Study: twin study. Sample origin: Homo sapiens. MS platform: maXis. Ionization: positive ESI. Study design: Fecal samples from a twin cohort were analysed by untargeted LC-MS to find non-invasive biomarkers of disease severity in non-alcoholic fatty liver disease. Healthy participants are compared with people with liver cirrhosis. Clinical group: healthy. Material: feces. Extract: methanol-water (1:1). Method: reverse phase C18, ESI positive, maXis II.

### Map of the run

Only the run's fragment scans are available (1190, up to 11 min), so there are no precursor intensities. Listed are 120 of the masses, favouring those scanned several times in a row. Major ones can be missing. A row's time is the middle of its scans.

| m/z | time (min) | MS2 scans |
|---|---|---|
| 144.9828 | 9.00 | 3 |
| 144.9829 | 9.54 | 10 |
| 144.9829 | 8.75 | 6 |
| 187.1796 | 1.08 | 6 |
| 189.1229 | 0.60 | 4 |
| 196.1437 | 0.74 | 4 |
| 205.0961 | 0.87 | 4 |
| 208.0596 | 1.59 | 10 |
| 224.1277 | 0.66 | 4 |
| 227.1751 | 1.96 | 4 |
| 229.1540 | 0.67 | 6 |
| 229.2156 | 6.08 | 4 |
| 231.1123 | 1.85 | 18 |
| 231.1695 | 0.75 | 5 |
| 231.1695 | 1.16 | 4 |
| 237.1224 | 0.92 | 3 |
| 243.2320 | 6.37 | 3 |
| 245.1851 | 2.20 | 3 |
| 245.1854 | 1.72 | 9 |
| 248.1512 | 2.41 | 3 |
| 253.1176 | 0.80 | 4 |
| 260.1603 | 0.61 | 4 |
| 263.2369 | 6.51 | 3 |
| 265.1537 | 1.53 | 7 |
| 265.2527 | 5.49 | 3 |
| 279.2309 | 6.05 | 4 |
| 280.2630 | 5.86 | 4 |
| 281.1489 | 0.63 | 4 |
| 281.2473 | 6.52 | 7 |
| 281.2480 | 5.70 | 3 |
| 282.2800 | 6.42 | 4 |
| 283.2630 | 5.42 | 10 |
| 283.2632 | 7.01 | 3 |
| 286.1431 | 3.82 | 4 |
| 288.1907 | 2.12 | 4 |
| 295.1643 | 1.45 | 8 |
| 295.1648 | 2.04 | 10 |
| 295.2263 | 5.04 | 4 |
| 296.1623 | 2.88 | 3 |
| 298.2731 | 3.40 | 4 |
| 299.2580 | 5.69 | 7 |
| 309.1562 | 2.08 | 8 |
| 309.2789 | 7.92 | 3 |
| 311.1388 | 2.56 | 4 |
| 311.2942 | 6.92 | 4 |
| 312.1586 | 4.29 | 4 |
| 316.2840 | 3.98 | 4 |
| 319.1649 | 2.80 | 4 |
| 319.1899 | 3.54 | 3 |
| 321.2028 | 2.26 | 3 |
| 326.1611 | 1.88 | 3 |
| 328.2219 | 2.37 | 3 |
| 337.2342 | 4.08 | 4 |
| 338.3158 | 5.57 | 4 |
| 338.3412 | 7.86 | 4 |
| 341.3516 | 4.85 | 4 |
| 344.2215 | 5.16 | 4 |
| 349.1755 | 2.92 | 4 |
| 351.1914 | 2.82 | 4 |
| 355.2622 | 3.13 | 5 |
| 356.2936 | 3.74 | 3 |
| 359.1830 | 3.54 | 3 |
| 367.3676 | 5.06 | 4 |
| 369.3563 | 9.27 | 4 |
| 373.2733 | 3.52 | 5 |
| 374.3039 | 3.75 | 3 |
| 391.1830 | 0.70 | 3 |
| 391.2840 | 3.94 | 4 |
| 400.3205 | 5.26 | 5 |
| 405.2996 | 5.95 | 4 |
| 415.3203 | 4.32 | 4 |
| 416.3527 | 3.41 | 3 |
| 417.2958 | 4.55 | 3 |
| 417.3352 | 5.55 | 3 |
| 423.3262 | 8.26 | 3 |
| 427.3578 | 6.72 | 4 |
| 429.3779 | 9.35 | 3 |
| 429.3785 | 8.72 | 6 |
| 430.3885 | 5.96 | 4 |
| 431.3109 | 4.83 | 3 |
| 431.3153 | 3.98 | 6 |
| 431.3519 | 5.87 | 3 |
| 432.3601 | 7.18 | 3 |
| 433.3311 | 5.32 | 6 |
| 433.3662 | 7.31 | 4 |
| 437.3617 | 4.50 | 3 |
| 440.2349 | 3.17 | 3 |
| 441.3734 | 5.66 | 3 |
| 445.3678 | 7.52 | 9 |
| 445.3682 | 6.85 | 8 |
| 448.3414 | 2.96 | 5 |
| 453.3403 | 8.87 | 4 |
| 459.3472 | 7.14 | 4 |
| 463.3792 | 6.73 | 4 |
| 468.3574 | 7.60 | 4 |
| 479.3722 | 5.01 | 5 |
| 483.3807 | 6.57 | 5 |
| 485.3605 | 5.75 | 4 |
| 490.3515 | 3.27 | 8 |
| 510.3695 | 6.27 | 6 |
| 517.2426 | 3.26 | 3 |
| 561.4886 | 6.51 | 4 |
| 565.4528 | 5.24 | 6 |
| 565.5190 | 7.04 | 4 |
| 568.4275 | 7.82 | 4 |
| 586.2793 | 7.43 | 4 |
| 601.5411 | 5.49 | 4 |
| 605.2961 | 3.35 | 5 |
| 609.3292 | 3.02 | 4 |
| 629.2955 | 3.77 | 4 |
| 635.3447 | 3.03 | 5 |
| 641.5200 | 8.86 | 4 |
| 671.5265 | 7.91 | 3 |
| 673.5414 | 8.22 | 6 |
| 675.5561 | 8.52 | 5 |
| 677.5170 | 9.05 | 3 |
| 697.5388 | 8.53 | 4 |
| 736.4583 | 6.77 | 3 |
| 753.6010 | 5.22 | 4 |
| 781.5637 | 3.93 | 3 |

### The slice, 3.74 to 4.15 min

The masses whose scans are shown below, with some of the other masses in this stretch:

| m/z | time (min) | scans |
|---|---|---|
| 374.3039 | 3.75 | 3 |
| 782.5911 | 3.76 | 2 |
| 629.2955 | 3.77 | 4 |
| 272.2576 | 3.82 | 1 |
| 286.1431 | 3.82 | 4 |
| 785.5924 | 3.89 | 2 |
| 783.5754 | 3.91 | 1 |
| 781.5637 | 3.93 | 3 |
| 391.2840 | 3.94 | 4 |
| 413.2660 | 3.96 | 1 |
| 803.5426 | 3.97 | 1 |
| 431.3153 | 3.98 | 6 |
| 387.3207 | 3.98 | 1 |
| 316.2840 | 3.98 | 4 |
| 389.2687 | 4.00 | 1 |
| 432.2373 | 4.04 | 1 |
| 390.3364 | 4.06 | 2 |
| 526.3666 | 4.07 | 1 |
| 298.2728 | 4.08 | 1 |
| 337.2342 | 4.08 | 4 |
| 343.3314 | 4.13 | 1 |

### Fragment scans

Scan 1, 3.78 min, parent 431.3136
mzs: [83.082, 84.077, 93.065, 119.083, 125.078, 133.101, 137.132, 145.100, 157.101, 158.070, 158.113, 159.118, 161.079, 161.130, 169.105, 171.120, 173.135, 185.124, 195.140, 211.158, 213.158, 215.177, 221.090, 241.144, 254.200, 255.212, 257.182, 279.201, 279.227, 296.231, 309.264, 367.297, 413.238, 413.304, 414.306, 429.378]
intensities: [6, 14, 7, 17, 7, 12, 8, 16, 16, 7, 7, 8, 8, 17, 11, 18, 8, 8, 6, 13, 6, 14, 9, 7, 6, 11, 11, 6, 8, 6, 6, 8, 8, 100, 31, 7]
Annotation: The ion is C27H43O4+. Confidence 0.91.
Fragment ions:
  133.101 C10H13+
  137.132 C10H17+
  145.100 C11H13+
  157.101 C12H13+
  161.079 C7H13O4+
  161.130 C12H17+
  215.177 C16H23+
  367.297 C26H39O+ loss of CH2O2 + H2O
  413.304 C27H41O3+ loss of H2O

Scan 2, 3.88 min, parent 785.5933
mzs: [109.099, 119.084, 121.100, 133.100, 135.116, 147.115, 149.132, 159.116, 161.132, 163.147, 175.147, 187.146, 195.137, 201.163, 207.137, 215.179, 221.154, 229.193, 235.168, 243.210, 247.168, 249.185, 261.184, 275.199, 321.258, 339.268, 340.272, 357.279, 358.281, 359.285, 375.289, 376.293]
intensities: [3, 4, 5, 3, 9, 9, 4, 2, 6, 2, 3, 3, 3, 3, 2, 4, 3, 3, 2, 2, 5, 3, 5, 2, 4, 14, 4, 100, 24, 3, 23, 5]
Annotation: The ion is C48H81O8+. Confidence 1.00. Class: Steroids and steroid derivatives.
Fragment ions:
  121.100 C9H13+
  135.116 C10H15+
  147.115 C11H15+
  149.132 C11H17+
  161.132 C12H17+
  215.179 C16H23+
  247.168 C16H23O2+
  261.184 C17H25O2+
  339.268 C24H35O+
  357.279 C24H37O2+
  375.289 C24H39O3+

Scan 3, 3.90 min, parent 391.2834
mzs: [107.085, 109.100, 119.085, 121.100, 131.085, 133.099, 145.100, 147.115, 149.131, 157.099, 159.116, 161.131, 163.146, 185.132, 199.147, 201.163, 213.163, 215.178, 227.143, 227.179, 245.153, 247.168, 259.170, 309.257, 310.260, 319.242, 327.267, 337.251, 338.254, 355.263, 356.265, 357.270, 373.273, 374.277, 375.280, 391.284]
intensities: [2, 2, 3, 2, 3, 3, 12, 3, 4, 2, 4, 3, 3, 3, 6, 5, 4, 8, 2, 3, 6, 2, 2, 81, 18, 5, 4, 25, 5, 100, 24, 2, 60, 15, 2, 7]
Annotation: [M+H]+ of 12-Ketolithocholic acid (C24H38O4); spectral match. CC(CCC(=O)O)C1CCC2C3CCC4CC(O)CCC4(C)C3CC(=O)C12C. (Steroids and steroid derivatives).
Fragment ions:
  145.100 C11H13+
  149.131 C11H17+
  161.131 C12H17+
  163.146 C12H19+
  199.147 C15H19+
  201.163 C15H21+
  213.163 C16H21+
  215.178 C16H23+
  227.179 C17H23+
  245.153 C16H21O2+
  247.168 C16H23O2+
  259.170 C17H23O2+
  309.257 C23H33+
  319.242 C24H31+
  327.267 C23H35O+ loss of CH2O2 + H2O
  337.251 C24H33O+ loss of 3 H2O
  355.263 C24H35O2+ loss of 2 H2O
  373.273 C24H37O3+ loss of H2O
  391.284 C24H39O4+ (precursor)

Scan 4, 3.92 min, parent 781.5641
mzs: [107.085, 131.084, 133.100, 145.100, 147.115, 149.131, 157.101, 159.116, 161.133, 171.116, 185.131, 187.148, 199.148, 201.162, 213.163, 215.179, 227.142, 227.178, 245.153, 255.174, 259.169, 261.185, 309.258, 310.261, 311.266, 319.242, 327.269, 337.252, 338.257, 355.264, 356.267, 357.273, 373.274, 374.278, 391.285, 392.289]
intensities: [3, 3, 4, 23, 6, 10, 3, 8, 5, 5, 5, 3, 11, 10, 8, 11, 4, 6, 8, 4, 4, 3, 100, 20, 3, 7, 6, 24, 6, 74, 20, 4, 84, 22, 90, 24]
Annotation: Appears at about the same time as scan 3, and the two masses fit one molecule, C24H38O4, as [M+H]+ there and [2M+H]+ here. The ion is then C48H77O8+.
Fragment ions:
  145.100 C11H13+
  147.115 C11H15+
  149.131 C11H17+
  159.116 C12H15+
  161.133 C12H17+
  171.116 C13H15+
  185.131 C14H17+
  199.148 C15H19+
  201.162 C15H21+
  213.163 C16H21+
  215.179 C16H23+
  227.142 C16H19O+
  227.178 C17H23+
  245.153 C16H21O2+
  259.169 C17H23O2+
  309.258 C23H33+
  319.242 C24H31+
  337.252 C24H33O+
  355.264 C24H35O2+
  391.285 C24H39O4+

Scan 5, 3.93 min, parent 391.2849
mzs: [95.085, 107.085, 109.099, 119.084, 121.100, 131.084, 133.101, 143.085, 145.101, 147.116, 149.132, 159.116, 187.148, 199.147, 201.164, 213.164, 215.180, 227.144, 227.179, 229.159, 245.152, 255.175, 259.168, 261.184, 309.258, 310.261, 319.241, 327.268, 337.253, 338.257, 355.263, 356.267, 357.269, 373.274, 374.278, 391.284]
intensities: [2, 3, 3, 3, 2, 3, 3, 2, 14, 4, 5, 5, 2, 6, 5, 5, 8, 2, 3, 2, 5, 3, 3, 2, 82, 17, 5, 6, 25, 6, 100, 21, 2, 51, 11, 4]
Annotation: Level 2: 12-Ketolithocholic acid | C24H38O4 | [M+H]+ | CC(CCC(=O)O)C1CCC2C3CCC4CC(O)CCC4(C)C3CC(=O)C12C No standard was run, so an isomer is possible. Class: Steroids and steroid derivatives.
Fragment ions:
  145.101 C11H13+
  149.132 C11H17+
  199.147 C15H19+
  201.164 C15H21+
  213.164 C16H21+
  215.180 C16H23+
  227.179 C17H23+
  229.159 C16H21O+
  245.152 C16H21O2+
  259.168 C17H23O2+
  261.184 C17H25O2+
  309.258 C23H33+
  319.241 C24H31+
  327.268 C23H35O+ loss of CH2O2 + H2O
  355.263 C24H35O2+ loss of 2 H2O
  373.274 C24H37O3+ loss of H2O
  391.284 C24H39O4+ (precursor)

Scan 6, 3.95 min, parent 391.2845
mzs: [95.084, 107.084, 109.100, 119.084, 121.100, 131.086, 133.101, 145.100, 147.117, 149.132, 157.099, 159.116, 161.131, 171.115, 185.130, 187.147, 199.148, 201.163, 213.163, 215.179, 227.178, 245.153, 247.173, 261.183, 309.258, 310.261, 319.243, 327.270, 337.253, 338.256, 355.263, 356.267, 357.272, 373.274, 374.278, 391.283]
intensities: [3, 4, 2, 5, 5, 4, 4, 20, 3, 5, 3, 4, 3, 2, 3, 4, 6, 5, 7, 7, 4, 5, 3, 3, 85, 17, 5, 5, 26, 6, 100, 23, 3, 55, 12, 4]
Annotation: [M+H]+ of 12-Ketolithocholic acid (C24H38O4); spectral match. CC(CCC(=O)O)C1CCC2C3CCC4CC(O)CCC4(C)C3CC(=O)C12C. Class: Steroids and steroid derivatives.
Fragment ions:
  95.084 C7H11+
  107.084 C8H11+
  109.100 C8H13+
  119.084 C9H11+
  121.100 C9H13+
  131.086 C10H11+
  133.101 C10H13+
  145.100 C11H13+
  147.117 C11H15+
  149.132 C11H17+
  157.099 C12H13+
  159.116 C12H15+
  161.131 C12H17+
  171.115 C13H15+
  185.130 C14H17+
  187.147 C14H19+
  199.148 C15H19+
  201.163 C15H21+
  213.163 C16H21+
  215.179 C16H23+
  227.178 C17H23+
  245.153 C16H21O2+
  309.258 C23H33+
  355.263 C24H35O2+ loss of 2 H2O
  373.274 C24H37O3+ loss of H2O
  391.283 C24H39O4+ (precursor)

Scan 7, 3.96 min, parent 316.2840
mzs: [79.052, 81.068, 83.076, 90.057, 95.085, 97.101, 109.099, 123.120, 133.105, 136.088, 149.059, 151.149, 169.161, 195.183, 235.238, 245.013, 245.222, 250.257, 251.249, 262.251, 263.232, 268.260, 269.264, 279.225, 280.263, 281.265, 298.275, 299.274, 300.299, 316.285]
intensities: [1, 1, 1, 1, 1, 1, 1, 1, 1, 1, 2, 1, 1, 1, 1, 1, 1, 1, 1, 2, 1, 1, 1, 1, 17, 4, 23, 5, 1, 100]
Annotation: Ion C18H38NO3+, likely [M+H]+ of C18H37NO3; structure open. Confidence 0.96.
Fragment ions:
  95.085 C7H11+
  97.101 C7H13+
  109.099 C8H13+
  262.251 C18H32N+ loss of 3 H2O
  268.260 C17H34NO+ loss of CH4O2
  280.263 C18H34NO+ loss of 2 H2O
  298.275 C18H36NO2+ loss of H2O
  316.285 C18H38NO3+ (precursor)

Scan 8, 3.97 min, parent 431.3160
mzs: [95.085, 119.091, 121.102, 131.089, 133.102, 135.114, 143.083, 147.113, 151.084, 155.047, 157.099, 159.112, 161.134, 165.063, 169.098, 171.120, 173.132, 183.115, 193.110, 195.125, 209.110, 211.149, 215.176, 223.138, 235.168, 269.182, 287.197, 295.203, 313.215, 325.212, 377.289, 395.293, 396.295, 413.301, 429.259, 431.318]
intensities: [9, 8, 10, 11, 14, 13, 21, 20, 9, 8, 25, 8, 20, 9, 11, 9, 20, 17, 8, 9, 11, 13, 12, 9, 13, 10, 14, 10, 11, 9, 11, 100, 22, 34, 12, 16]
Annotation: The ion is C27H43O4+. Confidence 0.96.
Fragment ions:
  95.085 C7H11+
  121.102 C9H13+
  143.083 C11H11+
  155.047 C11H7O+
  157.099 C12H13+
  173.132 C13H17+
  183.115 C14H15+
  215.176 C16H23+
  235.168 C15H23O2+
  287.197 C19H27O2+
  313.215 C21H29O2+
  395.293 C27H39O2+ loss of 2 H2O
  413.301 C27H41O3+ loss of H2O

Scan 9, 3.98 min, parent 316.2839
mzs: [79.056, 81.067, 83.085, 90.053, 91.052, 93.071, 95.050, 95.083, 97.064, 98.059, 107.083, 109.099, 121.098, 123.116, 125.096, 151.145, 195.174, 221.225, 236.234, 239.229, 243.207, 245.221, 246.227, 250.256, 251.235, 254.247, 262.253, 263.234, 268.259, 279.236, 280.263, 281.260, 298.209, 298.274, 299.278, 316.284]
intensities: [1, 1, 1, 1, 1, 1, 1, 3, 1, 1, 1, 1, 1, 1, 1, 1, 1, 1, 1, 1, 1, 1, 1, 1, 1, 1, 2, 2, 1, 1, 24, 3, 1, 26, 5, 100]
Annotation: Ion C18H38NO3+, likely [M+H]+ of C18H37NO3; structure open. Confidence 0.81.
Possible structures for C18H37NO3 [M+H]+ (probability):
  22% Prosopine, CC(O)CCCCCCCCCCC1CCC(O)C(CO)N1
  78% other
Fragment ions:
  90.053 C3H8NO2+
  95.083 C7H11+
  123.116 C9H15+
  263.234 C18H31O+ loss of 2 H2O + NH3
  280.263 C18H34NO+ loss of 2 H2O
  298.274 C18H36NO2+ loss of H2O
  316.284 C18H38NO3+ (precursor)

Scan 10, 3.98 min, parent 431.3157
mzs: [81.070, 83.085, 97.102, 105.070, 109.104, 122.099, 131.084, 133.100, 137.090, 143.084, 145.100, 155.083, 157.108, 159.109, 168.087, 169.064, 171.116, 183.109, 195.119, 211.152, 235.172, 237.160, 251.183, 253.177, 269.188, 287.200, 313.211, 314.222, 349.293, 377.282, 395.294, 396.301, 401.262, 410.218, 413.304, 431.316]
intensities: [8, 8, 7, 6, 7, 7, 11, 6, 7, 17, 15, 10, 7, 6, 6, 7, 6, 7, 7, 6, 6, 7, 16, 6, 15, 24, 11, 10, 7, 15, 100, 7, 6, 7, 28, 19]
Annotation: The ion is C27H43O4+. Confidence 0.98.
Possible structures (probability):
  7% Cryptogenin, CC(CO)CCC(=O)C(C)C1C(=O)CC2C3CC=C4CC(O)CCC4(C)C3CCC21C as [M+H]+
  4% CC1=C(CCC(C)CO)OC2CC3C4CCC5CC(O)CCC5(C)C4CC(=O)C3(C)C12 as [M+H]+
  3% CC(CCCC(C)C1CCC2C3C(O)CC4CC(O)C(O)CC4(C)C3CC(O)C12C)C(=O)O as [M+H-2H2O]+
  86% other
Fragment ions:
  81.070 C6H9+
  83.085 C6H11+
  97.102 C7H13+
  105.070 C8H9+
  131.084 C10H11+
  133.100 C10H13+
  143.084 C11H11+
  145.100 C11H13+
  169.064 C12H9O+
  171.116 C13H15+
  237.160 C18H21+
  253.177 C15H25O3+
  269.188 C19H25O+
  287.200 C19H27O2+
  377.282 C27H37O+ loss of 3 H2O
  395.294 C27H39O2+ loss of 2 H2O
  401.262 C25H37O4+ loss of C2H6
  413.304 C27H41O3+ loss of H2O
  431.316 C27H43O4+ (precursor)

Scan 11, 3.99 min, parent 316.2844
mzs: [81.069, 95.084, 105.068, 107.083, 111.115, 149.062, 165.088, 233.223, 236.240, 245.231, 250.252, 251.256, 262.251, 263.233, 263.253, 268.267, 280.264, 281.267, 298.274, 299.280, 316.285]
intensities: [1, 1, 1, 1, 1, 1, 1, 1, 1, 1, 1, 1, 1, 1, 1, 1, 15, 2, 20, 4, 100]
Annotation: Ion C18H38NO3+, likely [M+H]+ of C18H37NO3; structure open.

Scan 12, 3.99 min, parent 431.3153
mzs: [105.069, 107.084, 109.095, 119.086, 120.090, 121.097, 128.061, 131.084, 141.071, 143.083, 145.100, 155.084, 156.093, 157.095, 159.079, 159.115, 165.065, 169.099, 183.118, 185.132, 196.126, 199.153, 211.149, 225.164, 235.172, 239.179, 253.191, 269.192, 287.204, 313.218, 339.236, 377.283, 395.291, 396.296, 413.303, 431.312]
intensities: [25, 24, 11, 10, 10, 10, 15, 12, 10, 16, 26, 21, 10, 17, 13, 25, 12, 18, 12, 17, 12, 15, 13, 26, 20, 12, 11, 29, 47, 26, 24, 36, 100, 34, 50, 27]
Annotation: The ion is C27H43O4+. Confidence 1.00. Class: Steroids and steroid derivatives.
Fragment ions:
  105.069 C8H9+
  107.084 C8H11+
  131.084 C10H11+
  143.083 C11H11+
  145.100 C11H13+
  155.084 C12H11+
  159.079 C11H11O+
  159.115 C12H15+
  169.099 C13H13+
  185.132 C14H17+
  239.179 C18H23+
  377.283 C27H37O+ loss of 3 H2O
  395.291 C27H39O2+ loss of 2 H2O
  413.303 C27H41O3+ loss of H2O
  431.312 C27H43O4+ (precursor)

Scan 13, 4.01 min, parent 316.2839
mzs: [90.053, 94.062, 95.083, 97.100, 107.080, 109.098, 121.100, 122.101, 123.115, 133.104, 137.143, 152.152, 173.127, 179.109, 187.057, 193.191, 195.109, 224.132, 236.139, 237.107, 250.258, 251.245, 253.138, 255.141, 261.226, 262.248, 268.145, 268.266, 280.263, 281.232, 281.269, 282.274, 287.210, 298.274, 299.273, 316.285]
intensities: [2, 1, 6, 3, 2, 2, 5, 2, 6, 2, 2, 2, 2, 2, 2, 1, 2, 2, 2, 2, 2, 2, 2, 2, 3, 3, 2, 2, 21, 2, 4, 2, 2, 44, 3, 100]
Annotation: Ion C18H38NO3+, likely [M+H]+ of C18H37NO3; structure open. Confidence 0.80.
Possible structures for C18H37NO3 [M+H]+ (probability):
  22% Prosopine, CC(O)CCCCCCCCCCC1CCC(O)C(CO)N1
  78% other
Fragment ions:
  97.100 C7H13+
  121.100 C9H13+
  123.115 C9H15+
  280.263 C18H34NO+ loss of 2 H2O
  298.274 C18H36NO2+ loss of H2O
  316.285 C18H38NO3+ (precursor)

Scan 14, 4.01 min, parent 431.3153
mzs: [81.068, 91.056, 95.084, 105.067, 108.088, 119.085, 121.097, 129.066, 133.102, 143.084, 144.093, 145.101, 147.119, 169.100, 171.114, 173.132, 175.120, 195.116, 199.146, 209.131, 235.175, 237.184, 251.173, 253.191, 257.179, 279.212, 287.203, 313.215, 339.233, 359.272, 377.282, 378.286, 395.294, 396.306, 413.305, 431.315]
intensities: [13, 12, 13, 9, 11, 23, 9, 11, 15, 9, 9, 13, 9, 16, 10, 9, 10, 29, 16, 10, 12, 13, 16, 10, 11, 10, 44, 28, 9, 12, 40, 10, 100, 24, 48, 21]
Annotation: The ion is C27H43O4+. Confidence 0.97.
Fragment ions:
  95.084 C7H11+
  119.085 C9H11+
  143.084 C11H11+
  145.101 C11H13+
  169.100 C13H13+
  171.114 C13H15+
  173.132 C13H17+
  195.116 C15H15+
  199.146 C15H19+
  209.131 C16H17+
  237.184 C15H25O2+
  253.191 C19H25+
  313.215 C21H29O2+
  359.272 C27H35+
  377.282 C27H37O+ loss of 3 H2O
  395.294 C27H39O2+ loss of 2 H2O
  413.305 C27H41O3+ loss of H2O
  431.315 C27H43O4+ (precursor)

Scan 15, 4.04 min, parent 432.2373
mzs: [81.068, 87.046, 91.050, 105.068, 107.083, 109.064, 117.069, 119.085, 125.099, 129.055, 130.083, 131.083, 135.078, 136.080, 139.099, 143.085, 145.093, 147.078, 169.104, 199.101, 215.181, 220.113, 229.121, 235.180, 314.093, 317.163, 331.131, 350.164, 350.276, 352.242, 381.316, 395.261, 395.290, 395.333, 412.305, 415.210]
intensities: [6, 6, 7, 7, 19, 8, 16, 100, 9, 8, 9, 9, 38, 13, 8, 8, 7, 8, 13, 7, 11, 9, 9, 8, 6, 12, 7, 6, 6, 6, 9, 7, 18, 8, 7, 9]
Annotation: The ion is C24H34NO6+. Confidence 0.97.
Fragment ions:
  81.068 C6H9+
  105.068 C8H9+
  109.064 C7H9O+
  117.069 C9H9+
  119.085 C9H11+
  129.055 C6H9O3+
  135.078 C9H11O+
  143.085 C11H11+
  229.121 C15H17O2+
  415.210 C24H31O6+ loss of NH3

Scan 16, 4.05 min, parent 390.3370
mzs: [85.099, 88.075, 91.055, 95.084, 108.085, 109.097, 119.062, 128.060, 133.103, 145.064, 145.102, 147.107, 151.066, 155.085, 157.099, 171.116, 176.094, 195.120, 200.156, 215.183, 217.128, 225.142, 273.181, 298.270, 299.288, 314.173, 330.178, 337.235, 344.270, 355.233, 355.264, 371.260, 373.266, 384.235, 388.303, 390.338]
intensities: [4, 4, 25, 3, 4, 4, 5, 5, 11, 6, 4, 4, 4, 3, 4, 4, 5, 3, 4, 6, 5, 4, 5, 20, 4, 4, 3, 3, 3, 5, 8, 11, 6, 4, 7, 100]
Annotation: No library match. Formula: undetermined. Small ions: 171.116 C13H15+, 155.085 C12H11+, 88.075 C4H10NO+.

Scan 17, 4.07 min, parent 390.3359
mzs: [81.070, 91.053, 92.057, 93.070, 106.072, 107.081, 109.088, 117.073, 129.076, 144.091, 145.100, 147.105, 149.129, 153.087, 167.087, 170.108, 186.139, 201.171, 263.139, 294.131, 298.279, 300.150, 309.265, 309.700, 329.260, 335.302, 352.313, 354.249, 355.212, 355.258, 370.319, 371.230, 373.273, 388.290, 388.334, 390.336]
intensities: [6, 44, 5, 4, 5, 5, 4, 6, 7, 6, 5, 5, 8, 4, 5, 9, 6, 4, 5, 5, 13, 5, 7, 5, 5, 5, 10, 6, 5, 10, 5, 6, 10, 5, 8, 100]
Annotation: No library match. Formula: undetermined. Small ions: 93.070 C7H9+, 81.070 C6H9+.

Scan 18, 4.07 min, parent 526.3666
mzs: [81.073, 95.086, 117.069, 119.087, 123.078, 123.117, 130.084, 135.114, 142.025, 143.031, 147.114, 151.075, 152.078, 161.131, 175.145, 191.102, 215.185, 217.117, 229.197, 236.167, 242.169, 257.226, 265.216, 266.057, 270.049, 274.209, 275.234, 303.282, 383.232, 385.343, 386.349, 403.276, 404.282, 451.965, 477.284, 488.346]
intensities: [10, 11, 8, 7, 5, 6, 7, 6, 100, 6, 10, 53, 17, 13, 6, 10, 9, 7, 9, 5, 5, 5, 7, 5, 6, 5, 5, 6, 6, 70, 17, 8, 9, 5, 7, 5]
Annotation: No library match. Formula: undetermined. Small ions: 161.131 C12H17+, 123.117 C9H15+.

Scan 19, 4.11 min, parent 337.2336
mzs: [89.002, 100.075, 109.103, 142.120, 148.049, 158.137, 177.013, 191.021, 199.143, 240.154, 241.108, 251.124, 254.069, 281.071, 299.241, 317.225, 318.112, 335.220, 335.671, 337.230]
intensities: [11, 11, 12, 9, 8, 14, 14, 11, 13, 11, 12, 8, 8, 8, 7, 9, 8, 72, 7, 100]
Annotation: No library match. Formula: undetermined. Precursor loses HF to 317.225. Small ions: 158.137 C6H16N5+.

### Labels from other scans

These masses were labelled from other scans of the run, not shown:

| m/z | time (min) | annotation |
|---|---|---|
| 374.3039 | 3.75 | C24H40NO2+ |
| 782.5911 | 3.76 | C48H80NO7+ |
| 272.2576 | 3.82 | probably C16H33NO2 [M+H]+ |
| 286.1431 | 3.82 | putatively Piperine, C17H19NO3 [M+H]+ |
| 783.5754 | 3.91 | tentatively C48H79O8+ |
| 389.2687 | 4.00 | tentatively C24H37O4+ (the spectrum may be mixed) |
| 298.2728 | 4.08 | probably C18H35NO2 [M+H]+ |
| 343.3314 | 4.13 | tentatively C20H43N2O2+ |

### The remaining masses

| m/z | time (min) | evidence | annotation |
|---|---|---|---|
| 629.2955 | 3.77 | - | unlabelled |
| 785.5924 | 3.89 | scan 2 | C48H81O8+ |
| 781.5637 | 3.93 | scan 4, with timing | probably [2M+H]+ of the molecule that gives 391.2840 (putatively 12-Ketolithocholic acid) |
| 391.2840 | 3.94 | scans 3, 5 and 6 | putatively 12-Ketolithocholic acid, C24H38O4 [M+H]+ |
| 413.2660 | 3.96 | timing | probably [M+Na]+ of the molecule that gives 391.2840 (putatively 12-Ketolithocholic acid) |
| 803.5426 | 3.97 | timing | probably [2M+Na]+ of the molecule that gives 391.2840 (putatively 12-Ketolithocholic acid) |
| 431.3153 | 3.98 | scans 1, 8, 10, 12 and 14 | C27H43O4+ |
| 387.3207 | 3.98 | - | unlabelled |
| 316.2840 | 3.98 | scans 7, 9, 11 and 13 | probably C18H37NO3 [M+H]+ |
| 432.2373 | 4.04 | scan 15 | C24H34NO6+ |
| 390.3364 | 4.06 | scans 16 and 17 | unlabelled |
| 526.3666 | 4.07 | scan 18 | unlabelled |
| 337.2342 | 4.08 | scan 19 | unlabelled |

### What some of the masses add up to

- At 3.94 min, 4 masses probably come from one molecule, putatively 12-Ketolithocholic acid (C24H38O4): 391.2840 [M+H]+, 413.2660 [M+Na]+, 781.5637 [2M+H]+ and 803.5426 [2M+Na]+.